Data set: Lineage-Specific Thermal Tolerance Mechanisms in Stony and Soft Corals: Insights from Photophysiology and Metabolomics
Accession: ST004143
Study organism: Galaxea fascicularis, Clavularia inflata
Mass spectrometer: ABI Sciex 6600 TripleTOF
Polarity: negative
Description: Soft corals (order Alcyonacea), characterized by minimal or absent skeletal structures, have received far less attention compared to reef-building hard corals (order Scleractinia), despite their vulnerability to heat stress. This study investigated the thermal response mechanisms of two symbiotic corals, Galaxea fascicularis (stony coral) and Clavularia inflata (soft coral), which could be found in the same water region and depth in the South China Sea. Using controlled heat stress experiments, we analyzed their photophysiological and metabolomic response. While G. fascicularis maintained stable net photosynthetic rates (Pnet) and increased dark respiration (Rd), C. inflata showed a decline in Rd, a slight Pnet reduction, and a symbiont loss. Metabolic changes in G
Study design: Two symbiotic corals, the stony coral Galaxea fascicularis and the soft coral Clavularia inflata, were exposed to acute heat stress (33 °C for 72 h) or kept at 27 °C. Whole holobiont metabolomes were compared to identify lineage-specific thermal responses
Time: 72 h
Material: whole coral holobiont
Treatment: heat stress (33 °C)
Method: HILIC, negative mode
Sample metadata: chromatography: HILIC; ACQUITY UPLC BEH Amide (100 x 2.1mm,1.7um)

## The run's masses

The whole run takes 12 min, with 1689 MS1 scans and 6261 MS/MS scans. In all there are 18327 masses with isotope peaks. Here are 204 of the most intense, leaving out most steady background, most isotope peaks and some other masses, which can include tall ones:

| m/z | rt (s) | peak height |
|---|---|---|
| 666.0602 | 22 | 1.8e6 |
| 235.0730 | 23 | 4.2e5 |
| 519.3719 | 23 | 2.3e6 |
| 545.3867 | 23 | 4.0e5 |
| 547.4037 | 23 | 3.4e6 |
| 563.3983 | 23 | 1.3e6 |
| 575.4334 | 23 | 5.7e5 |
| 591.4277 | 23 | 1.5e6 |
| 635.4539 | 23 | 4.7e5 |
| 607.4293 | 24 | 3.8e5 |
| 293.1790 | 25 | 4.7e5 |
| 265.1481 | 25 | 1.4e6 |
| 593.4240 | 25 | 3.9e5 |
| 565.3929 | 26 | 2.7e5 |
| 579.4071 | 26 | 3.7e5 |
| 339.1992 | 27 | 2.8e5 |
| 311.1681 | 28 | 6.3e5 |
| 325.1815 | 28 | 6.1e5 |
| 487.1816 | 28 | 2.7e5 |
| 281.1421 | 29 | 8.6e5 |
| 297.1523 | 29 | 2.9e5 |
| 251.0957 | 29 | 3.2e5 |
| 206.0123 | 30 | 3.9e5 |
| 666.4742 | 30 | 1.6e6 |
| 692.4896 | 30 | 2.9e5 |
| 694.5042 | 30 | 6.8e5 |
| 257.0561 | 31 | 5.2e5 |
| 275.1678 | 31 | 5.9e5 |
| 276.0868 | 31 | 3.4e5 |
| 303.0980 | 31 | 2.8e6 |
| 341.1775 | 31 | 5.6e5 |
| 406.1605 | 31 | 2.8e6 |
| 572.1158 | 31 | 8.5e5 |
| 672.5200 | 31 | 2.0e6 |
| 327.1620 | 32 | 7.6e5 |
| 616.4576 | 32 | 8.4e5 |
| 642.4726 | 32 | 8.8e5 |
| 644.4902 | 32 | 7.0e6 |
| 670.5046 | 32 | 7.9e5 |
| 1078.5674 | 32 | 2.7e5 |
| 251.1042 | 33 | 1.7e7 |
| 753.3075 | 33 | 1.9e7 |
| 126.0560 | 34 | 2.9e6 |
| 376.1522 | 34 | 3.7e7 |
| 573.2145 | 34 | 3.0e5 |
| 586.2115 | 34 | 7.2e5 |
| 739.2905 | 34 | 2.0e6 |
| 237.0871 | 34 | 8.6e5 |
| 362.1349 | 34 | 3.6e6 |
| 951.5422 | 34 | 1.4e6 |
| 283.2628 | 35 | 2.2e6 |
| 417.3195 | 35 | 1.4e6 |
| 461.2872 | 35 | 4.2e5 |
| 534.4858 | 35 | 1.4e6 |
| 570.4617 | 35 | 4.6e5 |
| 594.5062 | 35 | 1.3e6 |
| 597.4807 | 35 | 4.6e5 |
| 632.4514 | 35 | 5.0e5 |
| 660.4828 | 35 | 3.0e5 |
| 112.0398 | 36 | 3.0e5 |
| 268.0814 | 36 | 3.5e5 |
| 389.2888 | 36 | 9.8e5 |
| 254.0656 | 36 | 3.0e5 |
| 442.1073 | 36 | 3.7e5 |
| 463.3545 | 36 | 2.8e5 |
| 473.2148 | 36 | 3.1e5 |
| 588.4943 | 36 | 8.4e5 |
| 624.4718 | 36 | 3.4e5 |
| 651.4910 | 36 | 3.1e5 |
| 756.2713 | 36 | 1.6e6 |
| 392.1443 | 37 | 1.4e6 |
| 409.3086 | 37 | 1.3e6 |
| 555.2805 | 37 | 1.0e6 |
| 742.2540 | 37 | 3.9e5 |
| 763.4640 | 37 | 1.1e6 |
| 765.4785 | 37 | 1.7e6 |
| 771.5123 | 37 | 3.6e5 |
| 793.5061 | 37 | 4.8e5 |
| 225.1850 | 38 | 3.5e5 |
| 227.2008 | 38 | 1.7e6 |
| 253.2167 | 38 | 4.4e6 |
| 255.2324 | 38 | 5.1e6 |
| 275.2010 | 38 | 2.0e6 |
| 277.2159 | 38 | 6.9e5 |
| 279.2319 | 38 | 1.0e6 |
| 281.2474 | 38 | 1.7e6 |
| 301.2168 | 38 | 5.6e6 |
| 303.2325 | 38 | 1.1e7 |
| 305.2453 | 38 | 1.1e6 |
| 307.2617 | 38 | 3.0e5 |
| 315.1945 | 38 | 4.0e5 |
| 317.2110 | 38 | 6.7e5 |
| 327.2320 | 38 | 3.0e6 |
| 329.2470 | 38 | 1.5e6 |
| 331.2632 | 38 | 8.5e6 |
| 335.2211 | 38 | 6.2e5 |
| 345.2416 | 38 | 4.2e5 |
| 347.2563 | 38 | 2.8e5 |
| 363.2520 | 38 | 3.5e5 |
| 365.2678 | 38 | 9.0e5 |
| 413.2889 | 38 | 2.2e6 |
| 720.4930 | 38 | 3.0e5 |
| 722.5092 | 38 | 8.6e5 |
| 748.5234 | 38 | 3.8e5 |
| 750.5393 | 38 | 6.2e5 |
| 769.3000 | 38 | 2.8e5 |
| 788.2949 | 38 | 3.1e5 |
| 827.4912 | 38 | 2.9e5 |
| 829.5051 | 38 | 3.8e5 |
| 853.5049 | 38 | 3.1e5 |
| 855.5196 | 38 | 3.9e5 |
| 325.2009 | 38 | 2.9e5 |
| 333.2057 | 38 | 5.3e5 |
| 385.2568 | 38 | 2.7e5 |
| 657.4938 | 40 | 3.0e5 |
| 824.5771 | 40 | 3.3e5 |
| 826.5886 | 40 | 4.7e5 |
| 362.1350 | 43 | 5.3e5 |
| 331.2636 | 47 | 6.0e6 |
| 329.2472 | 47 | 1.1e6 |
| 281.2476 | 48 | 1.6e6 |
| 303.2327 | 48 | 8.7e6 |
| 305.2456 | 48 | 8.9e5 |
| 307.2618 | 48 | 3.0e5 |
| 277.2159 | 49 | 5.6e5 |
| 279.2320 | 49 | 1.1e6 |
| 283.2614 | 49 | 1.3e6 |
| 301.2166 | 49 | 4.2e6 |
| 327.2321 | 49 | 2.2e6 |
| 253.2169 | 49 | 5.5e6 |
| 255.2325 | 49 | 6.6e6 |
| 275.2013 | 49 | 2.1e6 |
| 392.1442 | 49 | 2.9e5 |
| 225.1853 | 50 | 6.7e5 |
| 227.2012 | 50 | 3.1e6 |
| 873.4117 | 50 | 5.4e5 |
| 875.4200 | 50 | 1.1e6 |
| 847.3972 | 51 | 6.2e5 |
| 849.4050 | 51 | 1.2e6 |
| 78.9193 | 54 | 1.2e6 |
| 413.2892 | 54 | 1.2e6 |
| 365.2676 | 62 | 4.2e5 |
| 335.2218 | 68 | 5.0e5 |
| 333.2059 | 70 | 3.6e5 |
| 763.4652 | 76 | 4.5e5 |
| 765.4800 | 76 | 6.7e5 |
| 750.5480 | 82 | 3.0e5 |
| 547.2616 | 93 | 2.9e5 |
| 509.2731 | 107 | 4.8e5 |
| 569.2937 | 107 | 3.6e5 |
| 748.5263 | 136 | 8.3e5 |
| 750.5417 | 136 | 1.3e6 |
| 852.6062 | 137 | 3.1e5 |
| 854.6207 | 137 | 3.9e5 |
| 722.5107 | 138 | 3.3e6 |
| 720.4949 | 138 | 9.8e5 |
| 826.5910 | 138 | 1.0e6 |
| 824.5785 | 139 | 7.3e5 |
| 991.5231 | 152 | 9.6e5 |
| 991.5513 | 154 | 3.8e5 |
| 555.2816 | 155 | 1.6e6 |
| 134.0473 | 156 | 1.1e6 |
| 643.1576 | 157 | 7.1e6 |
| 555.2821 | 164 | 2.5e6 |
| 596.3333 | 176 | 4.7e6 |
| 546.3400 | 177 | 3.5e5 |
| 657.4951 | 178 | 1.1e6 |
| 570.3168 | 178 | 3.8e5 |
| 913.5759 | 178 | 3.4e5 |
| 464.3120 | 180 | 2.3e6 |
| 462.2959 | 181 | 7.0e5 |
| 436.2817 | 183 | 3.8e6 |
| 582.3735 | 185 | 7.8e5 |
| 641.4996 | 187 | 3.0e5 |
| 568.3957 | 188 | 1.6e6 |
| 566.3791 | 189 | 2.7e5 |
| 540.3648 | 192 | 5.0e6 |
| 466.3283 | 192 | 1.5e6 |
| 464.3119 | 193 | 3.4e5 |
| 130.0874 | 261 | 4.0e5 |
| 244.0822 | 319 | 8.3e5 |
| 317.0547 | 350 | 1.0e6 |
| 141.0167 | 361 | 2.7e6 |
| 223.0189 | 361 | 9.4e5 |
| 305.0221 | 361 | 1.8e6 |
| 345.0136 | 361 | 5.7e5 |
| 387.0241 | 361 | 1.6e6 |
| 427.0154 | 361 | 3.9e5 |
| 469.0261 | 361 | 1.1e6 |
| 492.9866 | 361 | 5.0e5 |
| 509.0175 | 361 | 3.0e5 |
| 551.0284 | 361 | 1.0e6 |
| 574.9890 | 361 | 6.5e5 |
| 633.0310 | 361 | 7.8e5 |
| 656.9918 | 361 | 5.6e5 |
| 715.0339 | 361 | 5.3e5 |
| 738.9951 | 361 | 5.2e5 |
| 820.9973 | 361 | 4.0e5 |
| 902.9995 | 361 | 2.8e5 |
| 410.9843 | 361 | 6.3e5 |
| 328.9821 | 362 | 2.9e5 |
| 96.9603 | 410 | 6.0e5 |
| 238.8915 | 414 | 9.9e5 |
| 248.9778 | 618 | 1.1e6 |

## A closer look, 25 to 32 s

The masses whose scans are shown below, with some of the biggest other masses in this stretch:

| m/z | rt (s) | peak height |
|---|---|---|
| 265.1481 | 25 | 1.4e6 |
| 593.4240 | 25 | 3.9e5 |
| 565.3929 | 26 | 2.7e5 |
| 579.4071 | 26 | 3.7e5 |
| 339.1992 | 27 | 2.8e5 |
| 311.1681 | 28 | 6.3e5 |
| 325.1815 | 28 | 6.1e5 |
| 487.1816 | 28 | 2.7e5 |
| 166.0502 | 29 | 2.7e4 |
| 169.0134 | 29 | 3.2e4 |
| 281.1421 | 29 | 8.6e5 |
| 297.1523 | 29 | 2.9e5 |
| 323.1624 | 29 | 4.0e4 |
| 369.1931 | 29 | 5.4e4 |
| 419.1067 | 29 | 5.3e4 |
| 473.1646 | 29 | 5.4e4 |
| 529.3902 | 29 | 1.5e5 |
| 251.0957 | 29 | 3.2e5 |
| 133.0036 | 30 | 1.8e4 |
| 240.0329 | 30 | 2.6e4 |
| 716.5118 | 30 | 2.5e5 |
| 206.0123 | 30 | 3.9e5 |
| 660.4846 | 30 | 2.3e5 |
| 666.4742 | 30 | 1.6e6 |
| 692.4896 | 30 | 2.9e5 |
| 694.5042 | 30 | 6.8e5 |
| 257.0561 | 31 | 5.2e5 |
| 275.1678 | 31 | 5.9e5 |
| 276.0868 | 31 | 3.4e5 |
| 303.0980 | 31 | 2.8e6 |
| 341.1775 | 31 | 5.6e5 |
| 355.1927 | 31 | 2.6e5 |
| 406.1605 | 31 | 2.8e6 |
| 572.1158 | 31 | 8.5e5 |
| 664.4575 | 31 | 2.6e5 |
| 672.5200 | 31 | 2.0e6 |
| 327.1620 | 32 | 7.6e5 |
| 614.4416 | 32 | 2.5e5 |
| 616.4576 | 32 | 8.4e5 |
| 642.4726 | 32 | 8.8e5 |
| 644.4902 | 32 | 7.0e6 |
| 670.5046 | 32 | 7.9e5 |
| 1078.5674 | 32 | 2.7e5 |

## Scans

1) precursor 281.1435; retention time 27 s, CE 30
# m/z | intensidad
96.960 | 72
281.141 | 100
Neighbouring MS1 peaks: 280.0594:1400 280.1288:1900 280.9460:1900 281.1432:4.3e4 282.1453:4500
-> C12H25O5S-; most likely C12H26O5S as [M-H]-. No structure assigned. (p = 0.99).
Peak assignments: 96.960 HO4S- loss of C12H24O; 281.141 precursor
Ranked candidates for C12H26O5S [M-H]-: 12-hydroxydodecyl hydrogen sulfate, O=S(=O)(O)OCCCCCCCCCCCCO, p=0.12; 2-hydroxydodecyl hydrogen sulfate, CCCCCCCCCCC(O)COS(=O)(=O)O, p=0.06; something else, p=0.82

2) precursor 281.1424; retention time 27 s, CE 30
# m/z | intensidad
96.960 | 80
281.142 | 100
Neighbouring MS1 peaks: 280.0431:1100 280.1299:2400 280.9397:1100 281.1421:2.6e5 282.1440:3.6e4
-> C12H25O5S-; most likely C12H26O5S as [M-H]-. No structure assigned. (p = 0.99). Class: Organic sulfuric acids and derivatives.
Peak assignments: 96.960 HO4S- loss of C12H24O; 281.142 precursor
Ranked candidates for C12H26O5S [M-H]-: 12-hydroxydodecyl hydrogen sulfate, O=S(=O)(O)OCCCCCCCCCCCCO, p=0.12; 2-hydroxydodecyl hydrogen sulfate, CCCCCCCCCCC(O)COS(=O)(=O)O, p=0.06; something else, p=0.82

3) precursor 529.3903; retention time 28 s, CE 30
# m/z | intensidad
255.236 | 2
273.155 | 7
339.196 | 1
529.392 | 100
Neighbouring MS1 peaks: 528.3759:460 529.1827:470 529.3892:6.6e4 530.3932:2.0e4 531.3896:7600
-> Composition C33H53O5-; not identified further. A better scan would help confirm this.

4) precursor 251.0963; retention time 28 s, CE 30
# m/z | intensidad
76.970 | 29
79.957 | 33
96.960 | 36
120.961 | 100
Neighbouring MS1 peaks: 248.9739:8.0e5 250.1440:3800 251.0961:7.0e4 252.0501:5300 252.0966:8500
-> C10H19O5S-; most likely C10H20O5S as [M-H]-. No structure assigned.

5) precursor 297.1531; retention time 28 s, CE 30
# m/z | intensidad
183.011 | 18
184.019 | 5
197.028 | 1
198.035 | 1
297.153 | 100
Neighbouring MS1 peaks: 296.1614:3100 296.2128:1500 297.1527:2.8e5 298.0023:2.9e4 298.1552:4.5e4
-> C16H25O3S-; most likely C16H26O3S as [M-H]-. No structure assigned. (p = 1.00). Class: Benzene and substituted derivatives.
Peak assignments: 183.011 C8H7O3S- loss of C8H18; 184.019 C8H8O3S-•; 197.028 C9H9O3S- loss of C7H16; 297.153 precursor
Ranked candidates for C16H26O3S [M-H]-: 4-decan-3-ylbenzenesulfonic acid, CCCCCCCC(CC)c1ccc(S(=O)(=O)O)cc1, p=0.19; 4-decan-2-ylbenzenesulfonic acid, CCCCCCCCC(C)c1ccc(S(=O)(=O)O)cc1, p=0.07; 4-decylbenzenesulfonic acid, CCCCCCCCCCc1ccc(S(=O)(=O)O)cc1, p=0.05; 4-decan-5-ylbenzenesulfonic acid, CCCCCC(CCCC)c1ccc(S(=O)(=O)O)cc1, p=0.04; C10-LAS, CCCCCCC(CCC)c1ccc(S(=O)(=O)O)cc1, p=0.04; something else, p=0.61

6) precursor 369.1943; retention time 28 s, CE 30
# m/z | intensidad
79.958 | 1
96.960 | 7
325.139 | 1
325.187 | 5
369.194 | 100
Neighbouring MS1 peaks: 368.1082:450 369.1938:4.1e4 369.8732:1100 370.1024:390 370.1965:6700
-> Best ion formula, uncertain: C16H33O7S-. (p = 0.57). Class: Organic sulfuric acids and derivatives.
Peak assignments: 96.960 HO4S-; 369.194 precursor

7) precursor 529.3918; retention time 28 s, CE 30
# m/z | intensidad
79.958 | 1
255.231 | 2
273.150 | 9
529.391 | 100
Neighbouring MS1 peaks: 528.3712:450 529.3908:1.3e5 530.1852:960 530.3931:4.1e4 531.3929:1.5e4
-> Best ion formula, uncertain: C30H57O5S-.

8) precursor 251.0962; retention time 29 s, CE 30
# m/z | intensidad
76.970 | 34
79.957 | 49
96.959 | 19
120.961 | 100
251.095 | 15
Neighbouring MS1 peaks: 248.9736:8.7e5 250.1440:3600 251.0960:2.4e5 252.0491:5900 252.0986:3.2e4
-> C10H19O5S-; most likely C10H20O5S as [M-H]-. No structure assigned. (p = 0.99). Class: Organic sulfonic acids and derivatives.
Peak assignments: 76.970 CHO2S- loss of C9H18O3; 96.959 HO4S- loss of C10H18O; 120.961 C2HO4S- loss of C8H18O; 251.095 precursor
Ranked candidates for C10H20O5S [M-H]-: 2-octoxy-2-oxoethanesulfonic acid, CCCCCCCCOC(=O)CS(=O)(=O)O, p=0.47; 2-(6-methylheptoxy)-2-oxoethanesulfonic acid, CC(C)CCCCCOC(=O)CS(=O)(=O)O, p=0.06; CCCCC(CC)COC(=O)CS(=O)(=O)O (in silico), p=0.05; something else, p=0.42

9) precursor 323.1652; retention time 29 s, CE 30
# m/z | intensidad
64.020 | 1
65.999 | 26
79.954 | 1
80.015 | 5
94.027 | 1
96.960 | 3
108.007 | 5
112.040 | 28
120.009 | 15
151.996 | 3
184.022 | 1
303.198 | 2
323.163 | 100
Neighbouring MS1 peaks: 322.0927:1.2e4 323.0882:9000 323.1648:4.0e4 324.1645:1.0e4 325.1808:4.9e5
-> By mass alone: 112.040 C5H6NO2-, 80.015 C4H2NO-.

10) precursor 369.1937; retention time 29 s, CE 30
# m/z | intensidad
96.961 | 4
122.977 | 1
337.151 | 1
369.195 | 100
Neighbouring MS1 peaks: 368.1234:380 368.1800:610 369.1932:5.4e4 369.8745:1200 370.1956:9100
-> C16H33O7S-; most likely C16H34O7S as [M-H]-. No structure assigned. (p = 0.72).
Peak assignments: 96.961 HO4S-; 369.195 precursor

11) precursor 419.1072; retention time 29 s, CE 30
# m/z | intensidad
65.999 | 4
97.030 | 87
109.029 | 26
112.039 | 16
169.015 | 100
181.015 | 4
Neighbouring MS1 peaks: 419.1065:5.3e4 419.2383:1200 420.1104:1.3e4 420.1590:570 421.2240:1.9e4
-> Formula candidates: C19H19N2O9-, score 0.37. By mass alone: 112.039 C5H6NO2-, 97.030 C5H5O2-.

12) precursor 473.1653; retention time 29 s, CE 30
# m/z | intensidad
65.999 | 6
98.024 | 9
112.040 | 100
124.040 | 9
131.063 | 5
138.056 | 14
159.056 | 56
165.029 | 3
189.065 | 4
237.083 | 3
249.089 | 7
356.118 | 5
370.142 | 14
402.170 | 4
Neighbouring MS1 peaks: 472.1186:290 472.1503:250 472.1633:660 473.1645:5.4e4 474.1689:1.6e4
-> By mass alone: 138.056 C7H8NO2-, 112.040 C5H6NO2-, 98.024 C4H4NO2-.

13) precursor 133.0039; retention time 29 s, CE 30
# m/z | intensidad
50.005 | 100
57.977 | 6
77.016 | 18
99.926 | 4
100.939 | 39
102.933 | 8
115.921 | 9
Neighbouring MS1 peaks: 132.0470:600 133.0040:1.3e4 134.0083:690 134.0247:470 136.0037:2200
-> Composition C6HN2O2-; not identified further. A better scan would help confirm this. Some main peaks are unassigned, so the spectrum may be mixed.

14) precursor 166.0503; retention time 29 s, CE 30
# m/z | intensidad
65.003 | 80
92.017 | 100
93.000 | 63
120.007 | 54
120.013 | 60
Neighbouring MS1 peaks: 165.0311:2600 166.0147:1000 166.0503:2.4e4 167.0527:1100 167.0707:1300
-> Composition C8H8NO3-; not identified further. A better scan would help confirm this. Some main peaks are unassigned, so the spectrum may be mixed.

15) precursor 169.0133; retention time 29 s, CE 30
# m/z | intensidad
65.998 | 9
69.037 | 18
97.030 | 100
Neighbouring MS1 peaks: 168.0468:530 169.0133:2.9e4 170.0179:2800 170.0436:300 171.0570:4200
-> C7H5O5-; most likely C7H6O5 as [M-H]-. No structure assigned. (p = 0.90).
Peak assignments: 97.030 C5H5O2- loss of C2O3
Ranked candidates for C7H6O5 [M-H]-: 2-ethenyl-4-oxopent-2-enedioic acid, C=CC(=CC(=O)C(=O)O)C(=O)O, p=0.26; 5-methylidene-2,6-dioxooxane-3-carboxylic acid, C=C1CC(C(=O)O)C(=O)OC1=O, p=0.12; 4-oxo-6,8-dioxabicyclo[3.2.1]oct-2-ene-2-carboxylic acid, O=C(O)C1=CC(=O)C2OCC1O2, p=0.11; something else, p=0.51

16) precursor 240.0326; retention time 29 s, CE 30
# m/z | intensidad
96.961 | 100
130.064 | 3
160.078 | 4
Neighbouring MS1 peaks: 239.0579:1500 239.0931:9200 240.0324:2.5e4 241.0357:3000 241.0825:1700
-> C10H10NO4S-; most likely C10H11NO4S as [M-H]-. No structure assigned. (p = 1.00). Class: Indoles and derivatives.
Peak assignments: 96.961 HO4S- loss of C10H9N
Ranked candidates for C10H11NO4S [M-H]-: O=S(=O)(O)OCCc1c[nH]c2ccccc12 (in silico), p=0.11; O=S(=O)(O)OCCc1cc2ccccc2[nH]1 (in silico), p=0.05; something else, p=0.84

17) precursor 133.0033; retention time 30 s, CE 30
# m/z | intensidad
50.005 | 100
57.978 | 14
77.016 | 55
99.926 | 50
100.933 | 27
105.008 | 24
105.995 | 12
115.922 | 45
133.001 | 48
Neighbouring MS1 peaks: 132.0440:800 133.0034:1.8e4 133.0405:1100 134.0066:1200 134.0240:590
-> Composition C6HN2O2-; not identified further. A better scan would help confirm this. Some main peaks are unassigned, so the spectrum may be mixed.

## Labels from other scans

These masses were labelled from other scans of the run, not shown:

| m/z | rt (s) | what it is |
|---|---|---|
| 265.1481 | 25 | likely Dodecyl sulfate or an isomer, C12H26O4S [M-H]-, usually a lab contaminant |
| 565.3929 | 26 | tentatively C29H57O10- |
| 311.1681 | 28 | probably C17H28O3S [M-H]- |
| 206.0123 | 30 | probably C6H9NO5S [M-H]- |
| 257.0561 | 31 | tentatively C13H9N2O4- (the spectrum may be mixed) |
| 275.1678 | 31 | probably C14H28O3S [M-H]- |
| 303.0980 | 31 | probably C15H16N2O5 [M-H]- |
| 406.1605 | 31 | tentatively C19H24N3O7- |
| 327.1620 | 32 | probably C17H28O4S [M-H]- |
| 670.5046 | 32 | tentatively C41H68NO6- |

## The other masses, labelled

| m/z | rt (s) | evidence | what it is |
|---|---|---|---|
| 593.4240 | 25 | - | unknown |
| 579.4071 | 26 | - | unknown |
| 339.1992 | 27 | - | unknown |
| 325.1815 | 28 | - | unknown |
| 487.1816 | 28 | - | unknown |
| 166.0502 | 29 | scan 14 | probably C8H8NO3- (the spectrum may be mixed) |
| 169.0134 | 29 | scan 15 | probably C7H6O5 [M-H]- |
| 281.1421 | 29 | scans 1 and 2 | probably C12H26O5S [M-H]- |
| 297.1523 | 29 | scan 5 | probably C16H26O3S [M-H]- |
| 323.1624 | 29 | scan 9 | unknown |
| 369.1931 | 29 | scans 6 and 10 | probably C16H34O7S [M-H]- |
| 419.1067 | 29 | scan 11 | unknown |
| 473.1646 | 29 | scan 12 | unknown |
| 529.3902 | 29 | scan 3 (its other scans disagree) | probably C33H53O5- |
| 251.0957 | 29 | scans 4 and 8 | probably C10H20O5S [M-H]- |
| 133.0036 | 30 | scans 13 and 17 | probably C6HN2O2- (the spectrum may be mixed) |
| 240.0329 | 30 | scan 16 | probably C10H11NO4S [M-H]- |
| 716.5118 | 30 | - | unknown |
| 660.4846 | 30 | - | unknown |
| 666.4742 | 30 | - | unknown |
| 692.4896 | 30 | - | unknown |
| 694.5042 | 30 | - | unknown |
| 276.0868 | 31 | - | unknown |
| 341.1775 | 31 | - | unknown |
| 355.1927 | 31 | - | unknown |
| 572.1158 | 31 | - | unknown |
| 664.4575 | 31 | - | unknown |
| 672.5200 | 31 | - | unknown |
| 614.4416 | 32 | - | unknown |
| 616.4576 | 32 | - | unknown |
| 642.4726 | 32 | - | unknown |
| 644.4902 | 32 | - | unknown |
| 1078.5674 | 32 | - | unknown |